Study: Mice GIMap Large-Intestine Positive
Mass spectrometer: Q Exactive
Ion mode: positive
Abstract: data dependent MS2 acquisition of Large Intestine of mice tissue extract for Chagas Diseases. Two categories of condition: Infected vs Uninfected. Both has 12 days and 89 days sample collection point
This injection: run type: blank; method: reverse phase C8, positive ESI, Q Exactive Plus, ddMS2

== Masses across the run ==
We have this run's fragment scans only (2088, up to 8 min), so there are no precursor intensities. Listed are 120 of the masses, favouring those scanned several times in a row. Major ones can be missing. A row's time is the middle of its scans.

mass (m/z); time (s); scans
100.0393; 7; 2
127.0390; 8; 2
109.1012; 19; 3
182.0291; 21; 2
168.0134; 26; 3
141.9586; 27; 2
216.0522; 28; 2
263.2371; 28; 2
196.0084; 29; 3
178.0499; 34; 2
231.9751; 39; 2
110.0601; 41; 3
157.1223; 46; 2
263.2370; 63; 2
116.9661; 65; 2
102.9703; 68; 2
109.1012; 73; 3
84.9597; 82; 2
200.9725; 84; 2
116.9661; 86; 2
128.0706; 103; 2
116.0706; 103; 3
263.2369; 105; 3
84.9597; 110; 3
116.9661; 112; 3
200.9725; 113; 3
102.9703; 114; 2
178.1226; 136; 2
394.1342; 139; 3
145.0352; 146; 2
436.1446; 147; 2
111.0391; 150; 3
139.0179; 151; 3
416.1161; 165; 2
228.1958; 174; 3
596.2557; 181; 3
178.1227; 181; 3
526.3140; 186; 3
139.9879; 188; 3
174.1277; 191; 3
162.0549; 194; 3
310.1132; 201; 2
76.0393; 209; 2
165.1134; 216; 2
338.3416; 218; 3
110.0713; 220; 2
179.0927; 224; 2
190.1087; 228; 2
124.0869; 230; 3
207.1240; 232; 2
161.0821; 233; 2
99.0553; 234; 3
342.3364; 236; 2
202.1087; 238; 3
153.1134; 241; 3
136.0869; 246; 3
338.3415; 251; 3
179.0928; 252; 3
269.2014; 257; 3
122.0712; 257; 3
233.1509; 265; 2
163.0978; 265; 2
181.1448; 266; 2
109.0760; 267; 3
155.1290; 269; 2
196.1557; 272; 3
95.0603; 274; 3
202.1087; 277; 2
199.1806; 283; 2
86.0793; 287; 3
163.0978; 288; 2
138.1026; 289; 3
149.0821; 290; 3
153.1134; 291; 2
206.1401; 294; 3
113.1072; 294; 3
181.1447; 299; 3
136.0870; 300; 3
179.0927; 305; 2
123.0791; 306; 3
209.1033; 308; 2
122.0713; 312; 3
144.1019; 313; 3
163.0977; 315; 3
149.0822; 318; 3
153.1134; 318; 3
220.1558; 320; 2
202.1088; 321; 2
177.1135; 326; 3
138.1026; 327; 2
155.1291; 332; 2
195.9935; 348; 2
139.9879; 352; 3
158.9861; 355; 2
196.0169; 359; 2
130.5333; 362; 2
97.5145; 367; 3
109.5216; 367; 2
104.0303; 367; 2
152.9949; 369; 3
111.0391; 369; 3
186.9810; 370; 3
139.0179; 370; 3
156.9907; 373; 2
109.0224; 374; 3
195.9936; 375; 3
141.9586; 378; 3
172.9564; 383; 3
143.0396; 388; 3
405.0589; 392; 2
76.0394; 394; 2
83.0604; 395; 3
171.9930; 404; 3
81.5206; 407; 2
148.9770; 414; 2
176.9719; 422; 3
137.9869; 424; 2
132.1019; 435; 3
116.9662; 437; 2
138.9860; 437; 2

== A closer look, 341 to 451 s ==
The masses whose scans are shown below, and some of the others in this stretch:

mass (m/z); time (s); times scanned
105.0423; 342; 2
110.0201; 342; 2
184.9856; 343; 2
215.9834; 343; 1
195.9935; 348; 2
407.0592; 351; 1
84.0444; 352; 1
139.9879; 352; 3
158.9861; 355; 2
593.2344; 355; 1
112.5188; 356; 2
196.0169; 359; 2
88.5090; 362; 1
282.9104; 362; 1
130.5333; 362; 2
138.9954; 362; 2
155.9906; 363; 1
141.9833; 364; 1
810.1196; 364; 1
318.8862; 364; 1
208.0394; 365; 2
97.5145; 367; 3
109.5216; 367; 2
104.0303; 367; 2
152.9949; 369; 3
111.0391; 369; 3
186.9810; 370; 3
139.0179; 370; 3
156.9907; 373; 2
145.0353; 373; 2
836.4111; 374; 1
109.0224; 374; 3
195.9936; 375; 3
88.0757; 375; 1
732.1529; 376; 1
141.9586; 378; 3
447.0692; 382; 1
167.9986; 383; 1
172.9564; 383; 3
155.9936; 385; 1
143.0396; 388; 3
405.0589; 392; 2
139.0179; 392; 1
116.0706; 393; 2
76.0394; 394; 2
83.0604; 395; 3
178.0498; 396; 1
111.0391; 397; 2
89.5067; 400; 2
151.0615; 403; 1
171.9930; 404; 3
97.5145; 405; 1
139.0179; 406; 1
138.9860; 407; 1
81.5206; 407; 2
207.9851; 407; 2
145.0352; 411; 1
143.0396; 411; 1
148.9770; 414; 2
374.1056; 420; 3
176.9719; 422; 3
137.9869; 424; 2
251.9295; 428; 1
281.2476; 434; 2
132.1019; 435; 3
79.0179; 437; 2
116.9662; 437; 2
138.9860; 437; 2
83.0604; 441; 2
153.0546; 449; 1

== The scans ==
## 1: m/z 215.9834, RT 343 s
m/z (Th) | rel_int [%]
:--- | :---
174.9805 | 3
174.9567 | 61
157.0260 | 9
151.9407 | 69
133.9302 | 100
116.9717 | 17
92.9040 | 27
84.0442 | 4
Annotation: Likely inorganic or metal-containing ion. Confidence 0.80.

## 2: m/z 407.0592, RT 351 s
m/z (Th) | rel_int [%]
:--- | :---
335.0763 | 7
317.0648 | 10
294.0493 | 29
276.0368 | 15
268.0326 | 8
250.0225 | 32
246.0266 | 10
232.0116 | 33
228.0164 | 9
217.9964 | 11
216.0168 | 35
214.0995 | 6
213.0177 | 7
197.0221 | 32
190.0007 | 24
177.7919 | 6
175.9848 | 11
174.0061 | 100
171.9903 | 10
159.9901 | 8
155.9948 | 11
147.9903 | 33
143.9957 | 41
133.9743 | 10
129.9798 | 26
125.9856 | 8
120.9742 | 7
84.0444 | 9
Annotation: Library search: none. Ranked ion formulas (unconfirmed): C12H16N4O10P+, score 0.15. Fragments with one fitting formula: 84.0444 C4H6NO+.

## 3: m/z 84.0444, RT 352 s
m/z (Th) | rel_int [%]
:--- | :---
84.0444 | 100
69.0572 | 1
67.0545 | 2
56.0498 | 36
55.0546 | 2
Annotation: Likely formula C4H5NO ([M+H]+, ion C4H6NO+). Confidence 0.80.
Assigned peaks: 56.0498 = C3H6N+ (CO lost); 84.0444 = C4H6NO+ precursor

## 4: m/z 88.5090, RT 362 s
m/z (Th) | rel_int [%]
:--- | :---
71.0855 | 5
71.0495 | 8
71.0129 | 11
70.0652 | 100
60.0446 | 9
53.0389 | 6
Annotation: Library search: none. No confident formula.

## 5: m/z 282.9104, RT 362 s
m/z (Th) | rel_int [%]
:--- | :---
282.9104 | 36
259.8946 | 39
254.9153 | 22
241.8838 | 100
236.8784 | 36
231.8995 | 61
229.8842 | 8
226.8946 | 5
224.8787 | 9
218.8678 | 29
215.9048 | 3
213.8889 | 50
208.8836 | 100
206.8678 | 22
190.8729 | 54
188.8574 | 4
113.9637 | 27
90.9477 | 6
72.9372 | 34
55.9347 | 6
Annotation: Likely inorganic or metal-containing ion. Confidence 0.80.

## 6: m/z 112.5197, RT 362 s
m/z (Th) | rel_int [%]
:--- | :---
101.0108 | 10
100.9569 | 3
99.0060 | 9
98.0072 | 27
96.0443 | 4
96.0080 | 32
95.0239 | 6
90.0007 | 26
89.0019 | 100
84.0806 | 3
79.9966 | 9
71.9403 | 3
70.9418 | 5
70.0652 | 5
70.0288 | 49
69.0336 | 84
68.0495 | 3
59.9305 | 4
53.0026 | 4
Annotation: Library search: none. No confident formula.

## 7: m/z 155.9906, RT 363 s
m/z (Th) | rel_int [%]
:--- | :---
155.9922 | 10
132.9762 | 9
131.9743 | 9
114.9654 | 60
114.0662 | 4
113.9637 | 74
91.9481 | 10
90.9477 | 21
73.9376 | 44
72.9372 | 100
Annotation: Likely inorganic or metal-containing ion. Confidence 0.80.

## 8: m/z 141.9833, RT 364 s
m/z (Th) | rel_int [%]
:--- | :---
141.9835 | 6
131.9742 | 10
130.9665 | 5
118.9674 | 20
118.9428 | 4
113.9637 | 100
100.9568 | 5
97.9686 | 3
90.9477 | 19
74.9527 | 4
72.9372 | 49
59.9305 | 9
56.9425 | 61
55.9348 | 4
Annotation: Likely inorganic or metal-containing ion. Confidence 0.80.

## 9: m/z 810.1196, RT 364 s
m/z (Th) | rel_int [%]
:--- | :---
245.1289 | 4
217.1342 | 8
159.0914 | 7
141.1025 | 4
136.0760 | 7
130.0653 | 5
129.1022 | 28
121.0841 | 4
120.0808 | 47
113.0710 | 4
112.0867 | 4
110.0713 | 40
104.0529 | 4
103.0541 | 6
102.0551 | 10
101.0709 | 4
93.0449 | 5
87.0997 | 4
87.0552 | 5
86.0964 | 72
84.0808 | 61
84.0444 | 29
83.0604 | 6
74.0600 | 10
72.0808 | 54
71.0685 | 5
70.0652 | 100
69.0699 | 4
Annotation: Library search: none. No confident formula. Fragments with one fitting formula: 159.0914 C10H11N2+, 136.0760 C8H10NO+, 129.1022 C6H13N2O+, 120.0808 C8H10N+, 110.0713 C5H8N3+, 103.0541 C8H7+, 102.0551 C4H8NO2+, 93.0449 C5H5N2+, 86.0964 C5H12N+, 84.0808 C5H10N+, 84.0444 C4H6NO+, 83.0604 C4H7N2+, 74.0600 C3H8NO+, 72.0808 C4H10N+, 70.0652 C4H8N+. Possible markers: 120.0808 (phenylalanine immonium), 110.0713 (histidine immonium), 86.0964 (leucine or isoleucine immonium).

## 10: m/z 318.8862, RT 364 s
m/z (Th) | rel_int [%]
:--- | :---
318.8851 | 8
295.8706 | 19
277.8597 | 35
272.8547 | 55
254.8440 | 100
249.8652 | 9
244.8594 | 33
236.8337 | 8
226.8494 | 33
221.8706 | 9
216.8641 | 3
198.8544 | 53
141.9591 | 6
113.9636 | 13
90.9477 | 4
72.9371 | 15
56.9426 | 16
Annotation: Likely inorganic or metal-containing ion. Confidence 0.80.

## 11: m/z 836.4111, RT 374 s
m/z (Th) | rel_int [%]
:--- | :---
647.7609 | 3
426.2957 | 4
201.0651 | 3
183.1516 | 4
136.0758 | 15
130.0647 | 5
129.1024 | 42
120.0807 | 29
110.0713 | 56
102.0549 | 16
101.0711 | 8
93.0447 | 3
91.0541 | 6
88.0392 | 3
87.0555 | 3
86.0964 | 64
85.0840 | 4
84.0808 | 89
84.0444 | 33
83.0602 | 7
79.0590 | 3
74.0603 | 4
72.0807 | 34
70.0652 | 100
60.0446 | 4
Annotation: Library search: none. No confident formula. Fragments with one fitting formula: 136.0758 C8H10NO+, 130.0647 C9H8N+, 129.1024 C6H13N2O+, 120.0807 C8H10N+, 110.0713 C5H8N3+, 102.0549 C4H8NO2+, 101.0711 C4H9N2O+, 91.0541 C7H7+, 86.0964 C5H12N+, 84.0808 C5H10N+, 84.0444 C4H6NO+, 83.0602 C4H7N2+, 72.0807 C4H10N+, 70.0652 C4H8N+. Possible markers: 136.0758 (tyrosine immonium), 120.0807 (phenylalanine immonium), 110.0713 (histidine immonium).

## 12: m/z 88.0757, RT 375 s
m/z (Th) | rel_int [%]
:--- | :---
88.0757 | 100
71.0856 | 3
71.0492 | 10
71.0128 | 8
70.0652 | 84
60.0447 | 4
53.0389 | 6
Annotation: Likely formula C4H9NO ([M+H]+, ion C4H10NO+). A better scan would help confirm this. Confidence 0.91.
Chance of each structure for C4H9NO [M+H]+: 2-(1-Aziridinyl)ethanol, OCCN1CC1, p=0.29; pyrrolidin-3-ol, OC1CCNC1, p=0.05; 3-aminobutan-2-one, CC(=O)C(C)N, p=0.04; something else, p=0.62
Assigned peaks: 53.0389 = C4H5+ (H2O + NH3 lost); 60.0447 = C2H6NO+ (C2H4 lost); 70.0652 = C4H8N+ (H2O lost); 71.0492 = C4H7O+ (NH3 lost); 88.0757 = C4H10NO+ precursor

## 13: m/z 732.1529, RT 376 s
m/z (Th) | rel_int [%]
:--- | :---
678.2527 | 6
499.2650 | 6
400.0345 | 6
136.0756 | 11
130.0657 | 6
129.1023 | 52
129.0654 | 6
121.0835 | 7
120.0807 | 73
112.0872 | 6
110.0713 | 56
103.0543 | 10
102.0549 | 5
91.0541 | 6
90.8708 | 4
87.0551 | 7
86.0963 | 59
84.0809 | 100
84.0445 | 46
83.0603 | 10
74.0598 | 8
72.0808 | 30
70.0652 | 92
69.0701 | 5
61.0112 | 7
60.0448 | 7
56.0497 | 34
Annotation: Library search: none. Ranked ion formulas (unconfirmed): C31H30N3O18+, score 0.15. Fragments with one fitting formula: 136.0756 C8H10NO+, 129.1023 C6H13N2O+, 120.0807 C8H10N+, 112.0872 C5H10N3+, 110.0713 C5H8N3+, 103.0543 C8H7+, 102.0549 C4H8NO2+, 91.0541 C7H7+, 87.0551 C3H7N2O+, 86.0963 C5H12N+, 84.0809 C5H10N+, 84.0445 C4H6NO+, 83.0603 C4H7N2+, 74.0598 C3H8NO+, 72.0808 C4H10N+, 70.0652 C4H8N+, 69.0701 C5H9+, 60.0448 C2H6NO+, 56.0497 C3H6N+. Possible markers: 120.0807 (phenylalanine immonium), 110.0713 (histidine immonium), 86.0963 (leucine or isoleucine immonium).

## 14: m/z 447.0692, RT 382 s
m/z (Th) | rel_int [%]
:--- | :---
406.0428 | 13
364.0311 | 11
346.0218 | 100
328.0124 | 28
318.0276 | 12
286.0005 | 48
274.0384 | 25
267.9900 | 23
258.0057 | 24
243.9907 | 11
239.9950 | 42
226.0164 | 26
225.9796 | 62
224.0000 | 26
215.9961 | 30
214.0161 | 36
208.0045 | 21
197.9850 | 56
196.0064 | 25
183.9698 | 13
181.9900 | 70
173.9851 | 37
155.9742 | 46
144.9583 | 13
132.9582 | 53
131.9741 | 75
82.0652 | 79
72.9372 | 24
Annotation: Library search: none. No confident formula. Mass differences fit C5H7NO3 to 318.0276, C8H13NO5 to 243.9907. Fragments with one fitting formula: 82.0652 C5H8N+.

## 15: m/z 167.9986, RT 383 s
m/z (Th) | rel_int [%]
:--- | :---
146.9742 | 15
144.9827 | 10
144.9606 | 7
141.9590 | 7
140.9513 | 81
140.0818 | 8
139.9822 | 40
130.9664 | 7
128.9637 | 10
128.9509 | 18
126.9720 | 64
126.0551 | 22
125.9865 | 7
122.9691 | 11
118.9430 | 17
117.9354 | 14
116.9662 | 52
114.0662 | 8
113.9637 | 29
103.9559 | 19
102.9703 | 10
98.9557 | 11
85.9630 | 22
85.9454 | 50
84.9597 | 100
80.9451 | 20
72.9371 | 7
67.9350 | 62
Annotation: Likely inorganic or metal-containing ion. Confidence 0.80.

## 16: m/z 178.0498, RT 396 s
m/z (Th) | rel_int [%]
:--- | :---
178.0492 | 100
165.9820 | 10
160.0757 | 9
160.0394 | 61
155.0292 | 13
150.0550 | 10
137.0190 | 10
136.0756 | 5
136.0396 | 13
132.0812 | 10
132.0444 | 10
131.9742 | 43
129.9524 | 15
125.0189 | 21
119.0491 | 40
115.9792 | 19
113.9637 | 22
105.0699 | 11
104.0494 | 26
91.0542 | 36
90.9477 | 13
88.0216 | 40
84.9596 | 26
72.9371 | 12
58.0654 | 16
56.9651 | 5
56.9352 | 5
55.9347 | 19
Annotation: Ion formula C9H8NO3+; adduct and structure open.

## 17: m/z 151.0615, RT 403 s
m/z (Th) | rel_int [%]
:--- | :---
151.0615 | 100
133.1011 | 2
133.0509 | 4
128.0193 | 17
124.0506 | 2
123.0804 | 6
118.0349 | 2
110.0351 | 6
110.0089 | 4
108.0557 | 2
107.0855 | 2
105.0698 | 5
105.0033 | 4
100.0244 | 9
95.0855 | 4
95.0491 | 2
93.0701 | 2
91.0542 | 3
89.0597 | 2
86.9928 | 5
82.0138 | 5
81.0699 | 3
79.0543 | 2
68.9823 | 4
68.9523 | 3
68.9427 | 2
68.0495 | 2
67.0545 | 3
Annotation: Ion formula C6H7N4O+; adduct and structure open.

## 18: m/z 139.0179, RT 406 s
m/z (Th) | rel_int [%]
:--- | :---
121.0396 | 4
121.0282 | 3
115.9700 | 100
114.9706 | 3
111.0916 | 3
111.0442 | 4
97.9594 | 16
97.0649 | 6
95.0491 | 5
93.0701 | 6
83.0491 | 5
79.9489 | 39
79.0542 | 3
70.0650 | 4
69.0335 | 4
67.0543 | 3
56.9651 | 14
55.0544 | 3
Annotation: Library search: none. No confident formula.

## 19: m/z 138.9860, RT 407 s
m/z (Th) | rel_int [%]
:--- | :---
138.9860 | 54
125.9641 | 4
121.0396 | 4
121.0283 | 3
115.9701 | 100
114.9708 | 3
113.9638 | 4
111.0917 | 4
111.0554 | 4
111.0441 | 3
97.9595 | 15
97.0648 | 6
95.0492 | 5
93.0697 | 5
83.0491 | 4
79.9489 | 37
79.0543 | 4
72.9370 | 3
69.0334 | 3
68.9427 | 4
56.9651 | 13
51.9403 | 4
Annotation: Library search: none. No confident formula.

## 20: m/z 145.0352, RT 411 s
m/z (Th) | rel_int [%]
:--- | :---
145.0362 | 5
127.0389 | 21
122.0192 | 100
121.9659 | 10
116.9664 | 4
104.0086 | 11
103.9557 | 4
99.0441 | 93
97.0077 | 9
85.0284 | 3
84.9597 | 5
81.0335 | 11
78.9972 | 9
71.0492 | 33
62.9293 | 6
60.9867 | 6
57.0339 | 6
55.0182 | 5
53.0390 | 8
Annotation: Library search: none. No confident formula. Fragments with one fitting formula: 99.0441 C5H7O2+, 71.0492 C4H7O+.

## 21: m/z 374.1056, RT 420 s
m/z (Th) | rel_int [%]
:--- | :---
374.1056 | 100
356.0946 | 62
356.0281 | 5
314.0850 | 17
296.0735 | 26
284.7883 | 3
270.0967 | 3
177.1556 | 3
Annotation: Likely formula C13H21NO10 ([M+Na]+, ion C13H21NNaO10+). Confidence 0.97.
Chance of each structure for C13H21NO10 [M+Na]+: N-Acetyl-9-O-acetylneuraminic acid, CC(=O)NC1C(O)CC(O)(C(=O)O)OC1C(O)C(O)COC(C)=O, p=0.21; CC(=O)NC1C(OC(C)=O)CC(O)(C(=O)O)OC1C(O)C(O)CO, p=0.18; 7-O-Acetyl-N-acetylneuraminic acid, CC(=O)NC1C(O)CC(O)(C(=O)O)OC1C(OC(C)=O)C(O)CO, p=0.11; CC(=O)N(C(C)=O)C1C(O)CC(O)(C(=O)O)OC1C(O)C(O)CO, p=0.04; something else, p=0.46
Assigned peaks: 270.0967 = C12H16NO6+; 296.0735 = C11H15NNaO7+ (C2H6O3 lost); 314.0850 = C11H17NNaO8+ (C2H4O2 lost); 356.0946 = C13H19NNaO9+ (H2O lost); 374.1056 = C13H21NNaO10+ precursor

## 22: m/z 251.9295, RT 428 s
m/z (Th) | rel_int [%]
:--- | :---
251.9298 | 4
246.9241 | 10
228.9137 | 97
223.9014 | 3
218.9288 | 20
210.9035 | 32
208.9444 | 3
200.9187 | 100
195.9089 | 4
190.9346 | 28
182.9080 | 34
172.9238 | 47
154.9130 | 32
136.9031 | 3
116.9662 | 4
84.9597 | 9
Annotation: Likely inorganic or metal-containing ion. Confidence 0.80.

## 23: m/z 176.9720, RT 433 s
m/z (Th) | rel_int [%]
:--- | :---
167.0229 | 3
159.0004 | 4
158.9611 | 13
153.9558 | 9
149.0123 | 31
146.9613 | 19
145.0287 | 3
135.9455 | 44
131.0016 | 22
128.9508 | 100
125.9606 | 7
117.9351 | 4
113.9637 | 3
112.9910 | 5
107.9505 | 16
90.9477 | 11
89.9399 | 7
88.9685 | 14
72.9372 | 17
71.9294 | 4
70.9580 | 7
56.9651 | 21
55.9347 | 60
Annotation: Likely inorganic or metal-containing ion. Confidence 0.80.

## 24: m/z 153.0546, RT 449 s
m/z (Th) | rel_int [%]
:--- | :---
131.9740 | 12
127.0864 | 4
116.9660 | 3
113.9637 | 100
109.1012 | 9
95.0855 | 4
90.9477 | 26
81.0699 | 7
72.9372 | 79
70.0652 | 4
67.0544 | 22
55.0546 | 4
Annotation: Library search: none. No confident formula. Mass differences fit C3H2O3 to 67.0544. Fragments with one fitting formula: 81.0699 C6H9+, 67.0544 C5H7+.

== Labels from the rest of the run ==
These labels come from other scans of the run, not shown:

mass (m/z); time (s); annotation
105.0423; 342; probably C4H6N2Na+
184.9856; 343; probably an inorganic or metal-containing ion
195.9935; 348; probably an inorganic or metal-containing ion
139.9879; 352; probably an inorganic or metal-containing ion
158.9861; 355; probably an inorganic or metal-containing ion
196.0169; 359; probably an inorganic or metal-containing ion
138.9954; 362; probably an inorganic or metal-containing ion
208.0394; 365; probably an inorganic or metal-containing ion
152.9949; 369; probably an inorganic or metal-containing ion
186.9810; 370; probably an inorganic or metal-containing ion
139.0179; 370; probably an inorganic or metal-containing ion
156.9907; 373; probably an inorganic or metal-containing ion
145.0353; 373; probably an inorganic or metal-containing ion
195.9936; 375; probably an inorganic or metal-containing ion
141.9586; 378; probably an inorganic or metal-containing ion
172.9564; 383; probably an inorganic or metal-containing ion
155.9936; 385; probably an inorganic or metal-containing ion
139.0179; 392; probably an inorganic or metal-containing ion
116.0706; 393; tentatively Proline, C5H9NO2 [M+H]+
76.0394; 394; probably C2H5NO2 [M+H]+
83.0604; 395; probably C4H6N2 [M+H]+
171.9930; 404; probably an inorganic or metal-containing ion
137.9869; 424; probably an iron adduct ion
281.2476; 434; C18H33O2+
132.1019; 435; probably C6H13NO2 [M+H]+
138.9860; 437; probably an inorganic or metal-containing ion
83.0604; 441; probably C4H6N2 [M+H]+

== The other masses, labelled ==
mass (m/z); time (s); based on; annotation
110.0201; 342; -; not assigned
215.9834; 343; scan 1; probably an inorganic or metal-containing ion
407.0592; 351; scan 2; not assigned
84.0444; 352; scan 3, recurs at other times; probably C4H5NO [M+H]+ (perhaps background, or a peak's tail)
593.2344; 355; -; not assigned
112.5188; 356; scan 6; not assigned
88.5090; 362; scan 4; not assigned
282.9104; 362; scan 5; probably an inorganic or metal-containing ion
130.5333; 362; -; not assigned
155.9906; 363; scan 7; probably an inorganic or metal-containing ion
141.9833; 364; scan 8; probably an inorganic or metal-containing ion
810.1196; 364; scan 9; not assigned
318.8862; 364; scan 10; probably an inorganic or metal-containing ion
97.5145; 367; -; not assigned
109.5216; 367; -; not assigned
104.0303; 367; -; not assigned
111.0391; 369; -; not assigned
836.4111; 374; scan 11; not assigned
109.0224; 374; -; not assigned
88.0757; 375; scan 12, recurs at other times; probably C4H9NO [M+H]+ (perhaps background, or a peak's tail)
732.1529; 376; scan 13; not assigned
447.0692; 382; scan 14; not assigned
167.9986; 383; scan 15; probably an inorganic or metal-containing ion
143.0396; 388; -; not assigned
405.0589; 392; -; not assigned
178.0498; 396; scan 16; probably C9H8NO3+
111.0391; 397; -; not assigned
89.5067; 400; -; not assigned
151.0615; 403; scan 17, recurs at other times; probably C6H7N4O+ (perhaps background, or a peak's tail)
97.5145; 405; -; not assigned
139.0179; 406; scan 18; not assigned
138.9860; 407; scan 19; not assigned
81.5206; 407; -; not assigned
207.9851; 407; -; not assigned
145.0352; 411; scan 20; not assigned
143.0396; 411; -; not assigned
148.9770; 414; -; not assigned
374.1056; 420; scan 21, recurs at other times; probably C13H21NO10 [M+Na]+ (perhaps background, or a peak's tail)
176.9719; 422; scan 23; probably an inorganic or metal-containing ion
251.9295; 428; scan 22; probably an inorganic or metal-containing ion
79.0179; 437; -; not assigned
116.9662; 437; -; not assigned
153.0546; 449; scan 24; not assigned